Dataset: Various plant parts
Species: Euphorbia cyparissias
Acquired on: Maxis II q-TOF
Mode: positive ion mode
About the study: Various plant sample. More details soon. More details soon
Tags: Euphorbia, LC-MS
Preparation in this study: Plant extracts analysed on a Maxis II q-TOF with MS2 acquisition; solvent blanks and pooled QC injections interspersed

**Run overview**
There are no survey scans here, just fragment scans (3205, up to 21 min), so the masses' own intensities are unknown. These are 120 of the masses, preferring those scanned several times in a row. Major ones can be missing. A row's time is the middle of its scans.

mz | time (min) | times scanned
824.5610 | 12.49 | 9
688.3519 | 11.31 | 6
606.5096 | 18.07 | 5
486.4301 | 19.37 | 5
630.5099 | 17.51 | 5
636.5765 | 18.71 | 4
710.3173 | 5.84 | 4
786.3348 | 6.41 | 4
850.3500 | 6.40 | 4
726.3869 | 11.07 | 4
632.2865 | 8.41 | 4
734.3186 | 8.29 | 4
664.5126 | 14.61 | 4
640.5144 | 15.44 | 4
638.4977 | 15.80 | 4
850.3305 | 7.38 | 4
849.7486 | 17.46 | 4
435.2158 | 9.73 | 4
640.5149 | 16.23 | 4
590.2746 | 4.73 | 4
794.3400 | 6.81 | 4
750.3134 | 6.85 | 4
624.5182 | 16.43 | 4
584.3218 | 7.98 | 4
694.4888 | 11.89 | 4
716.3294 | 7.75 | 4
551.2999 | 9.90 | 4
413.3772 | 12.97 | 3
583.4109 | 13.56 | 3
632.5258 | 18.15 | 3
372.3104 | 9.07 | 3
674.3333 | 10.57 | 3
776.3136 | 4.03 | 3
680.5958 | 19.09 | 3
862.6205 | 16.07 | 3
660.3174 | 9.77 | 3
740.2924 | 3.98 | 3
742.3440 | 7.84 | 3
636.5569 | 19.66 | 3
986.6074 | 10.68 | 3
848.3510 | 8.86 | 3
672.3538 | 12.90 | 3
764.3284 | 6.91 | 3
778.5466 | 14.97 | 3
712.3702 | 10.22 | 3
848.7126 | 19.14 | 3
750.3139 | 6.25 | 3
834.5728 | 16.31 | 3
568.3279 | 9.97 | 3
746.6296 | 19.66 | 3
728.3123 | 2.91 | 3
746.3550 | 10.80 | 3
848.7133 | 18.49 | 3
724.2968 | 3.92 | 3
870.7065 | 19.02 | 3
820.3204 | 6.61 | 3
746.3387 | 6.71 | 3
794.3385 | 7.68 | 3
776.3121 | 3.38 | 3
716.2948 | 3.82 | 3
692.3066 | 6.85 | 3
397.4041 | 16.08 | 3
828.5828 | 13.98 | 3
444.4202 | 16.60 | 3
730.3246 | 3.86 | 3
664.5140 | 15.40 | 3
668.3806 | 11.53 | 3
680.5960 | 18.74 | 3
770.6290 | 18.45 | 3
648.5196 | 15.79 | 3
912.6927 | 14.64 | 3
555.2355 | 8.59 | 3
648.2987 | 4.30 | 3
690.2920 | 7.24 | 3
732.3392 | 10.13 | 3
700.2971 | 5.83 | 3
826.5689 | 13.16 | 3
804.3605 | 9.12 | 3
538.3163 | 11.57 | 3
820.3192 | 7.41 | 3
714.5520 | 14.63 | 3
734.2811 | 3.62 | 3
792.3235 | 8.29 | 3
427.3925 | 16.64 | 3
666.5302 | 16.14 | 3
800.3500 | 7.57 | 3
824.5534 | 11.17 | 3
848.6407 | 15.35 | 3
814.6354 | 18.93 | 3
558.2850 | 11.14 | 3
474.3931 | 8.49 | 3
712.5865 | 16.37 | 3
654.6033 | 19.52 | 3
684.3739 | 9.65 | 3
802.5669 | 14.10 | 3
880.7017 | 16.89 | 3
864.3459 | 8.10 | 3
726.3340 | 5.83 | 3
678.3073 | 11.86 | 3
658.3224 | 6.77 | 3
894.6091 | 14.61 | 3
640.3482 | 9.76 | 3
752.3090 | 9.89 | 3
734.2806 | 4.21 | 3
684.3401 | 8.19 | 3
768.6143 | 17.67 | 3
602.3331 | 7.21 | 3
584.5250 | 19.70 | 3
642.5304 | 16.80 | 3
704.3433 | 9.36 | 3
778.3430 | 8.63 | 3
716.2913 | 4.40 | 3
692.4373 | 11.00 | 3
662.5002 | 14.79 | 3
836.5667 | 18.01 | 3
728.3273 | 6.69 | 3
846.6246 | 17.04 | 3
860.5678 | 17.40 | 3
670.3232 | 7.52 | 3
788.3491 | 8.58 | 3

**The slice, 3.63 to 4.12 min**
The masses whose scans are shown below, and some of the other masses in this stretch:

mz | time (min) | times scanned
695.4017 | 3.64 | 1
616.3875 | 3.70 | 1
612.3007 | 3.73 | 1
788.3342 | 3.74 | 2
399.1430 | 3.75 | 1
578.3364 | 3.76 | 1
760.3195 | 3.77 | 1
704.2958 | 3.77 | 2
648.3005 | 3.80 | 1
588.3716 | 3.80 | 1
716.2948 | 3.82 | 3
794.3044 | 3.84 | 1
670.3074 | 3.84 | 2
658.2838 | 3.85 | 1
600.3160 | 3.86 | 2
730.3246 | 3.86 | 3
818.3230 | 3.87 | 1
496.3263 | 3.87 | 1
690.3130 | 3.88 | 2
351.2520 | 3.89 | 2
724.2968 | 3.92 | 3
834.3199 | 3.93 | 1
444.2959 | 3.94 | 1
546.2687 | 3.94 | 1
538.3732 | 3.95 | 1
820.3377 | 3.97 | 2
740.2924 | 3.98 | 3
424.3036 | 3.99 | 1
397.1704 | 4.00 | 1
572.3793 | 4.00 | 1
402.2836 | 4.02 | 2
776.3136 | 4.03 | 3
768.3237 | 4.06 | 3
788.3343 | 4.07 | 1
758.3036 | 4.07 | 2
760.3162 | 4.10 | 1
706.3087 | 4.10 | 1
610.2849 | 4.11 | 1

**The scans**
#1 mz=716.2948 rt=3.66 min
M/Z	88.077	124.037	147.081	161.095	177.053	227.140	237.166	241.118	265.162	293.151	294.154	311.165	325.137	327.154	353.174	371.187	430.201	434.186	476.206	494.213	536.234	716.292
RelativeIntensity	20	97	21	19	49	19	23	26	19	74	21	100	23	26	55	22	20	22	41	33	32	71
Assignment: Neutral losses: C6H12O6 to 536.234. Formula: undetermined. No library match.

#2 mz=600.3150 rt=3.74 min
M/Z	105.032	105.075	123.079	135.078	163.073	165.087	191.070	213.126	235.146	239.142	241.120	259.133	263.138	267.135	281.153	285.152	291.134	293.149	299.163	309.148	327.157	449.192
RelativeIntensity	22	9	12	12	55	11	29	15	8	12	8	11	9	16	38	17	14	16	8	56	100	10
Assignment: Formula: undetermined. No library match.

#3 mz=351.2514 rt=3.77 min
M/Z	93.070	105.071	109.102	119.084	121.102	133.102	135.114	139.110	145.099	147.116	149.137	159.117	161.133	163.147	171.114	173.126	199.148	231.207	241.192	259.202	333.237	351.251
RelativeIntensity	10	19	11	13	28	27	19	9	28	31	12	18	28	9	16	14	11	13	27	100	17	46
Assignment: The ion is C21H35O4+. A better scan would help confirm this. Much of the strong signal is not assigned to this ion.

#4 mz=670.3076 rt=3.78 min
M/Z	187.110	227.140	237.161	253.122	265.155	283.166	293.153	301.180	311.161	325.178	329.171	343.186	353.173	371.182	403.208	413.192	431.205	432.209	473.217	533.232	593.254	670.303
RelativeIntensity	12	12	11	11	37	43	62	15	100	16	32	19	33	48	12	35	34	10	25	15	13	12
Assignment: The ion is C32H48NO14+.

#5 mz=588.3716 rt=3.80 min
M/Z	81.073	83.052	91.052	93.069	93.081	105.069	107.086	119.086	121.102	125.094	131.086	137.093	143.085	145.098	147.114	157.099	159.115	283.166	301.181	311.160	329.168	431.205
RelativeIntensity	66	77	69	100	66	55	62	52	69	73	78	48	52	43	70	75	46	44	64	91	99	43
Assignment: Ion formula probably C30H54NO10+. A better scan would help confirm this. Much of the strong signal is not assigned to this ion.

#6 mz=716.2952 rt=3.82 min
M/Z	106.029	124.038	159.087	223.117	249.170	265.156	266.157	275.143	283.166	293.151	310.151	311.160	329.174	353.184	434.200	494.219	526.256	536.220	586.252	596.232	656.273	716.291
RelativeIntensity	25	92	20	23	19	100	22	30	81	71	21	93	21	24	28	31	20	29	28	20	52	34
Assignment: Likely formula C36H45NO14 ([M+H]+, ion C36H46NO14+). A better scan would help confirm this.
Assigned peaks:
  716.291 = C36H46NO14+ (precursor)
  656.273 = C34H42NO12+
  586.252 = C27H40NO13+
  536.220 = C34H32O6+•
  526.256 = C33H36NO5+
  494.219 = C28H32NO7+
  353.184 = C18H27NO6+•
  329.174 = C20H25O4+
  310.151 = C12H24NO8+
  293.151 = C20H21O2+
  275.143 = C20H19O+
  249.170 = C12H25O5+
  223.117 = C9H19O6+
  106.029 = C6H4NO+

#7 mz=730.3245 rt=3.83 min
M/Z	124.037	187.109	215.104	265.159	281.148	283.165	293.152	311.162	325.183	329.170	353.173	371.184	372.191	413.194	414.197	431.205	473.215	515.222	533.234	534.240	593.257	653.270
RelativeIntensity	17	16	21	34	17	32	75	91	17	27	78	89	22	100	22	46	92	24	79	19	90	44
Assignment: The ion is C34H52NO16+.
Assigned peaks:
  653.270 = C31H43NO14+•
  593.257 = C30H41O12+
  533.234 = C28H37O10+
  473.215 = C26H33O8+
  431.205 = C24H31O7+
  413.194 = C24H29O6+
  372.191 = C22H28O5+•
  371.184 = C22H27O5+
  353.173 = C22H25O4+
  325.183 = C14H29O8+
  311.162 = C20H23O3+
  293.152 = C20H21O2+
  265.159 = C19H21O+

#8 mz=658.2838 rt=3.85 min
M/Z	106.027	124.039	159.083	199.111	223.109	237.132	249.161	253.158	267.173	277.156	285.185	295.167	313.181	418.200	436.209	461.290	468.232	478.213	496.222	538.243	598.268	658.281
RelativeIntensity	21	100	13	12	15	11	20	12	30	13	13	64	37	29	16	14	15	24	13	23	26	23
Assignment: Likely formula C34H43NO12 ([M+H]+, ion C34H44NO12+).
Assigned peaks:
  658.281 = C34H44NO12+ (precursor)
  598.268 = C32H40NO10+
  538.243 = C30H36NO8+
  496.222 = C32H32O5+•
  478.213 = C32H30O4+•
  418.200 = C26H28NO4+
  313.181 = C20H25O3+
  295.167 = C20H23O2+
  285.185 = C19H25O2+
  267.173 = C19H23O+
  253.158 = C18H21O+
  237.132 = C10H21O6+
  199.111 = C14H15O+
  124.039 = C6H6NO2+

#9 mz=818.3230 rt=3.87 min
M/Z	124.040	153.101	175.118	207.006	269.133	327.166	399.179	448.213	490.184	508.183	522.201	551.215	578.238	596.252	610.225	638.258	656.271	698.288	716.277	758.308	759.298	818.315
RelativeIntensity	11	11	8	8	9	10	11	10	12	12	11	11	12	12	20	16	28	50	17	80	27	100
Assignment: Neutral losses: C6H10O5 to 656.271, C6H12O6 to 638.258. Formula: undetermined. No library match.

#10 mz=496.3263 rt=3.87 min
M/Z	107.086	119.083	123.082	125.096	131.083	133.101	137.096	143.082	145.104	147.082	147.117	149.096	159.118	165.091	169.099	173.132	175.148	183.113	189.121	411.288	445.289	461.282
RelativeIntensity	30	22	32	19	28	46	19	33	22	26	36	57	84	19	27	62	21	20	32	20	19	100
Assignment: Ion formula probably C27H46NO7+.

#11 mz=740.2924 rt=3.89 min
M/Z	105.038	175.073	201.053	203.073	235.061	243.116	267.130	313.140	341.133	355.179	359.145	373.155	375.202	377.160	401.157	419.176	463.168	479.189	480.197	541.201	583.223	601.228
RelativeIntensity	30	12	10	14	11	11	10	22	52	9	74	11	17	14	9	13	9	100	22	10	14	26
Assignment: [M+NH4]+ of C38H42O14, probably Kansuinine B, C=C1C(OC(=O)c2ccccc2)C(O)C(=O)C(C)(C)C2OC2C(C)C(=O)C2(OC(C)=O)C(C1OC(=O)c1ccccc1)C(OC(C)=O)C(C)(O)C2O.
Assigned peaks:
  601.228 = C31H37O12+
  583.223 = C27H37NO13+•
  479.189 = C24H31O10+
  419.176 = C15H31O13+
  377.160 = C20H25O7+
  375.202 = C18H31O8+
  359.145 = C27H19O+
  341.133 = C27H17+
  243.116 = C19H15+
  235.061 = C12H11O5+
  203.073 = C15H9N+•
Ranked candidates for C38H42O14 [M+NH4]+:
  Kansuinine B, C=C1C(OC(=O)c2ccccc2)C(O)C(=O)C(C)(C)C2OC2C(C)C(=O)C2(OC(C)=O)C(C1OC(=O)c1ccccc1)C(OC(C)=O)C(C)(O)C2O 75%
  kansuinin C, C=C1C(OC(=O)c2ccccc2)C(O)C(=O)C(C)(C)C2OC2C(C)C(=O)C2(O)C(C1OC(=O)c1ccccc1)C(OC(C)=O)C(C)(O)C2OC(C)=O 5%
  not listed 20%

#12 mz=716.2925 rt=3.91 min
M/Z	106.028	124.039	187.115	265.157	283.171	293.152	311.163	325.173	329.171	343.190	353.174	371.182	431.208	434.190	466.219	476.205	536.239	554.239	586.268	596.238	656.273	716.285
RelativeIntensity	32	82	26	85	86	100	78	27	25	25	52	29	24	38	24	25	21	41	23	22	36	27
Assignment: Likely formula C36H45NO14 ([M+H]+, ion C36H46NO14+).
Assigned peaks:
  716.285 = C36H46NO14+ (precursor)
  656.273 = C34H42NO12+
  596.238 = C28H38NO13+
  586.268 = C31H40NO10+
  554.239 = C30H36NO9+
  476.205 = C28H30NO6+
  434.190 = C23H30O8+•
  431.208 = C24H31O7+
  371.182 = C29H23+
  353.174 = C22H25O4+
  343.190 = C21H27O4+
  311.163 = C20H23O3+
  293.152 = C20H21O2+
  283.171 = C19H23O2+
  265.157 = C19H21O+
  124.039 = C6H6NO2+
  106.028 = C6H4NO+

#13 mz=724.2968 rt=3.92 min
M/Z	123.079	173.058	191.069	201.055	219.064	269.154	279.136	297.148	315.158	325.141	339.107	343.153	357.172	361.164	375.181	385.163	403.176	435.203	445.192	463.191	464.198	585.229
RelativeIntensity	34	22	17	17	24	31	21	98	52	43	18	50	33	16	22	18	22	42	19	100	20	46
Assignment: The ion is C38H46NO13+.
Assigned peaks:
  585.229 = C31H37O11+
  464.198 = C31H28O4+•
  445.192 = C17H33O13+
  435.203 = C23H31O8+
  403.176 = C22H27O7+
  385.163 = C22H25O6+
  375.181 = C21H27O6+
  361.164 = C20H25O6+
  343.153 = C20H23O5+
  339.107 = C16H19O8+
  315.158 = C19H23O4+
  297.148 = C19H21O3+
  279.136 = C19H19O2+
  269.154 = C18H21O2+
  219.064 = C12H11O4+
  201.055 = C12H9O3+
  191.069 = C11H11O3+
  123.079 = C8H11O+

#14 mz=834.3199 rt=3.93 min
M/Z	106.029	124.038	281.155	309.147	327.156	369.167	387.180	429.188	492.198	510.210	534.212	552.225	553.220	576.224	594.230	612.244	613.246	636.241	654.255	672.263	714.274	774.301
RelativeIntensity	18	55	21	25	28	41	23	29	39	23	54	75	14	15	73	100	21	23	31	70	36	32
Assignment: Neutral losses: C2H4O2 to 774.301, C6H12O6 to 654.255. Formula: undetermined. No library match.

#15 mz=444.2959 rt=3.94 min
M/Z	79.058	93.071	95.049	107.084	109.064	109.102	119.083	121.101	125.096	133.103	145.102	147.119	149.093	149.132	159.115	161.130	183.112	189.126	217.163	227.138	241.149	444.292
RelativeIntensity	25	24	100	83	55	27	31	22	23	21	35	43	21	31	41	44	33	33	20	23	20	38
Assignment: By mass alone: 149.132 C11H17+, 145.102 C11H13+, 121.101 C9H13+, 109.102 C8H13+, 93.071 C7H9+. Formula: undetermined. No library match.

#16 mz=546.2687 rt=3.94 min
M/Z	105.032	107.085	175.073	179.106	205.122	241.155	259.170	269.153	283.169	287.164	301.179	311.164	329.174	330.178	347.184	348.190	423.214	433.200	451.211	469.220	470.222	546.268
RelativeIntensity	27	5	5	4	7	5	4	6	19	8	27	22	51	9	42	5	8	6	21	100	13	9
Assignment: Likely formula C29H36O9 ([M+NH4]+, ion C29H40NO9+).
Assigned peaks:
  546.268 = C29H40NO9+ (precursor)
  469.220 = C27H33O7+
  451.211 = C27H31O6+
  433.200 = C27H29O5+
  423.214 = C26H31O5+
  347.184 = C20H27O5+
  329.174 = C20H25O4+
  311.164 = C20H23O3+
  301.179 = C19H25O3+
  287.164 = C18H23O3+
  283.169 = C19H23O2+
  269.153 = C18H21O2+
  259.170 = C17H23O2+
  205.122 = C13H17O2+
  179.106 = C11H15O2+
  107.085 = C8H11+
  105.032 = C7H5O+

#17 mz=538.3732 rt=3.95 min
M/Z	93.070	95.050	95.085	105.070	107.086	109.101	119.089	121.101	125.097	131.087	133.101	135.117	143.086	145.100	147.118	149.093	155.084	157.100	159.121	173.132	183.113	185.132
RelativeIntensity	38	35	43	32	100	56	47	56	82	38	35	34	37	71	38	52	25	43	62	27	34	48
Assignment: Likely formula C30H48O7 ([M+NH4]+, ion C30H52NO7+). A better scan would help confirm this.
Assigned peaks:
  185.132 = C14H17+
  173.132 = C13H17+
  157.100 = C12H13+
  147.118 = C11H15+
  143.086 = C11H11+
  135.117 = C10H15+
  133.101 = C10H13+
  131.087 = C10H11+
  125.097 = C8H13O+
  121.101 = C9H13+
  109.101 = C8H13+
  107.086 = C8H11+
  105.070 = C8H9+
  95.085 = C7H11+
  95.050 = C6H7O+
  93.070 = C7H9+

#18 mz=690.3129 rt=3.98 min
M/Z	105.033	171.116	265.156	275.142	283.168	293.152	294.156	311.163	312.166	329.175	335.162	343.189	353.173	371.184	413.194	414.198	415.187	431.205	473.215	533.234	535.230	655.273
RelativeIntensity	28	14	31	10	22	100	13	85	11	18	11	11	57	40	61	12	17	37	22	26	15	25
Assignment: Likely formula C35H44O13 ([M+NH4]+, ion C35H48NO13+).
Assigned peaks:
  655.273 = C35H43O12+
  535.230 = C23H37NO13+•
  533.234 = C28H37O10+
  473.215 = C26H33O8+
  431.205 = C24H31O7+
  413.194 = C24H29O6+
  371.184 = C22H27O5+
  353.173 = C22H25O4+
  343.189 = C21H27O4+
  335.162 = C22H23O3+
  329.175 = C20H25O4+
  311.163 = C20H23O3+
  293.152 = C20H21O2+
  283.168 = C19H23O2+
  275.142 = C20H19O+
  171.116 = C13H15+
  105.033 = C7H5O+

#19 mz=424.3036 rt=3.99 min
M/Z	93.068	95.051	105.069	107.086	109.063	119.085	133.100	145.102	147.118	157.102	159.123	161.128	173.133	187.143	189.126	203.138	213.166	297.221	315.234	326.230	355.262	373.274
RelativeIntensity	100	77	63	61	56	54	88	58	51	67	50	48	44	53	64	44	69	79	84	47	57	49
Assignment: Ion formula probably C24H42NO5+.
Assigned peaks:
  326.230 = C18H32NO4+
  315.234 = C21H31O2+
  297.221 = C21H29O+
  189.126 = C13H17O+
  173.133 = C13H17+
  157.102 = C12H13+
  145.102 = C11H13+
  119.085 = C9H11+
  107.086 = C8H11+
  105.069 = C8H9+

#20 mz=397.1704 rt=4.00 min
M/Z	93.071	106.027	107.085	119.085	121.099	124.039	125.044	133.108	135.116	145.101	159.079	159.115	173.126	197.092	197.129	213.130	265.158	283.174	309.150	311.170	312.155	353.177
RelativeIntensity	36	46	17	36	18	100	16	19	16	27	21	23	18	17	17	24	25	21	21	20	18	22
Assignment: Neutral losses: C3H2O3 to 311.170. By mass alone: 145.101 C11H13+, 107.085 C8H11+. Formula: undetermined. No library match.

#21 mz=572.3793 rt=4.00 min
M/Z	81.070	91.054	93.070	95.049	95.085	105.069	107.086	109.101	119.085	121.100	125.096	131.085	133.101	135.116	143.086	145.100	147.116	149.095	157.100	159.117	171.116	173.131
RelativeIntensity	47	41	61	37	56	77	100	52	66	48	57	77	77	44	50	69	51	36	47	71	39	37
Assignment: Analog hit: a known compound | C=C1C(OC2OC(CO)C(O)C(O)C2O)CC2C(C)(C)C(O)CCC2(C)C1CCC(C)=CCO | [M+NH4]+ | delta +70.0419 | +C4H6O. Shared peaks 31, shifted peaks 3. Ion C30H54NO9+, neutral C30H50O9. The formula is firmer than the structure.
Assigned peaks:
  173.131 = C13H17+
  171.116 = C13H15+
  159.117 = C12H15+
  157.100 = C12H13+
  149.095 = C10H13O+
  147.116 = C11H15+
  145.100 = C11H13+
  143.086 = C11H11+
  135.116 = C10H15+
  133.101 = C10H13+
  131.085 = C10H11+
  125.096 = C8H13O+
  121.100 = C9H13+
  119.085 = C9H11+
  109.101 = C8H13+
  107.086 = C8H11+
  105.069 = C8H9+
  95.085 = C7H11+
  93.070 = C7H9+
  91.054 = C7H7+
  81.070 = C6H9+

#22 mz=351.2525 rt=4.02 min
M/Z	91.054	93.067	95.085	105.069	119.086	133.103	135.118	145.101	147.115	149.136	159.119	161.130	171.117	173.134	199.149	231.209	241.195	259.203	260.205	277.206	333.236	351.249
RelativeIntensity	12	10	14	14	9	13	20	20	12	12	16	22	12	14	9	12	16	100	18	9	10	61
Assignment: By mass alone: 145.101 C11H13+, 135.118 C10H15+, 119.086 C9H11+, 91.054 C7H7+. Formula: undetermined. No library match.

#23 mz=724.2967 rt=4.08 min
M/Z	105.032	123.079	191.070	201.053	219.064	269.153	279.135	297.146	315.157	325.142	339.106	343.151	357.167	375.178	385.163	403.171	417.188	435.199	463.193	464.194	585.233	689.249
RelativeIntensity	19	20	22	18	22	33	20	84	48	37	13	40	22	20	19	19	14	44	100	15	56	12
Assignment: Tentatively C=C1C(OC(=O)c2ccccc2)C(O)C(=O)C(C)(C)C=CC(C)C(=O)C2(OC(C)=O)C(C1OC(=O)c1ccccc1)C(OC(C)=O)C(C)(O)C2O or a related isomer (C38H42O13, [M+NH4]+).
Assigned peaks:
  585.233 = C31H37O11+
  464.194 = C23H30NO9+
  463.193 = C24H31O9+
  435.199 = C23H31O8+
  417.188 = C23H29O7+
  385.163 = C22H25O6+
  375.178 = C21H27O6+
  343.151 = C20H23O5+
  339.106 = C16H19O8+
  325.142 = C20H21O4+
  315.157 = C19H23O4+
  297.146 = C19H21O3+
  269.153 = C18H21O2+
  219.064 = C12H11O4+
  191.070 = C11H11O3+
  123.079 = C8H11O+
Ranked candidates for C38H42O13 [M+NH4]+:
  C=C1C(OC(=O)c2ccccc2)C(O)C(=O)C(C)(C)C=CC(C)C(=O)C2(OC(C)=O)C(C1OC(=O)c1ccccc1)C(OC(C)=O)C(C)(O)C2O 27%
  not listed 73%

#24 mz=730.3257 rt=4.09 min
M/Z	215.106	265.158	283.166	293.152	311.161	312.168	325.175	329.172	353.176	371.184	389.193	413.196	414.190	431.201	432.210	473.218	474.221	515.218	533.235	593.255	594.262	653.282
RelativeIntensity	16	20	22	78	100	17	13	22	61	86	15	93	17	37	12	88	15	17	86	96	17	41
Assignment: The ion is C34H52NO16+.
Assigned peaks:
  653.282 = C32H45O14+
  593.255 = C30H41O12+
  533.235 = C28H37O10+
  473.218 = C26H33O8+
  432.210 = C16H34NO12+
  414.190 = C23H28NO6+
  413.196 = C24H29O6+
  389.193 = C29H25O+
  371.184 = C22H27O5+
  353.176 = C22H25O4+
  293.152 = C20H21O2+
  265.158 = C19H21O+
  215.106 = C14H15O2+

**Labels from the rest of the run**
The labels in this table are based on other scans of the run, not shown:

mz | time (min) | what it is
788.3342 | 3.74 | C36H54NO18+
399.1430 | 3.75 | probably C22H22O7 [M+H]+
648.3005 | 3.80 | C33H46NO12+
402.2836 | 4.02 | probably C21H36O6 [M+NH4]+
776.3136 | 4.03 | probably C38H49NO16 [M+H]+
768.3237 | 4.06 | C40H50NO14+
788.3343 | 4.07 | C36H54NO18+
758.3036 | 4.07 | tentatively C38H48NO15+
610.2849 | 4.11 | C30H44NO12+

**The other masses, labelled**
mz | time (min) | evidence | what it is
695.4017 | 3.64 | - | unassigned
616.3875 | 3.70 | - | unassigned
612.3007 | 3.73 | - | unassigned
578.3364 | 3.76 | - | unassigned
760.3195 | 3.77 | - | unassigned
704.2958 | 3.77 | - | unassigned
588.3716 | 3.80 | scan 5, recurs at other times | tentatively C30H54NO10+ (the spectrum may be mixed) (perhaps background, or a peak's tail)
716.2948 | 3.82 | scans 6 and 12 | probably C36H45NO14 [M+H]+
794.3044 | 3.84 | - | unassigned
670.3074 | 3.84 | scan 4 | probably C32H48NO14+
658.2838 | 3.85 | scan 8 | probably C34H43NO12 [M+H]+
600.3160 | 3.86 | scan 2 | unassigned
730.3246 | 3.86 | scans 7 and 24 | C34H52NO16+
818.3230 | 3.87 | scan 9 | unassigned
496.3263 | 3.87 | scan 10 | tentatively C27H46NO7+
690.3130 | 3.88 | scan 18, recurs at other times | probably C35H44O13 [M+NH4]+ (perhaps background, or a peak's tail)
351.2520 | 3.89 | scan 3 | probably C21H35O4+ (the spectrum may be mixed)
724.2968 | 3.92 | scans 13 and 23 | tentatively C=C1C(OC(=O)c2ccccc2)C(O)C(=O)C(C)(C)C=CC(C)C(=O)C2(OC(C)=O)C(C1OC(=O)c1ccccc1)C(OC(C)=O)C(C)(O)C2O or an isomer, C38H42O13 [M+NH4]+
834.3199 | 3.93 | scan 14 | unassigned
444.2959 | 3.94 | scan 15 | unassigned
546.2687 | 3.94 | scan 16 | probably C29H36O9 [M+NH4]+
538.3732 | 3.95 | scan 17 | probably C30H48O7 [M+NH4]+
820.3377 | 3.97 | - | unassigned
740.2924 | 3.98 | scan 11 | likely Kansuinine B, C38H42O14 [M+NH4]+
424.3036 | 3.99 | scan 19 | tentatively C24H42NO5+
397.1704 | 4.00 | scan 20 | unassigned
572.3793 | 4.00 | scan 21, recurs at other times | probably C30H50O9 [M+NH4]+ (perhaps background, or a peak's tail)
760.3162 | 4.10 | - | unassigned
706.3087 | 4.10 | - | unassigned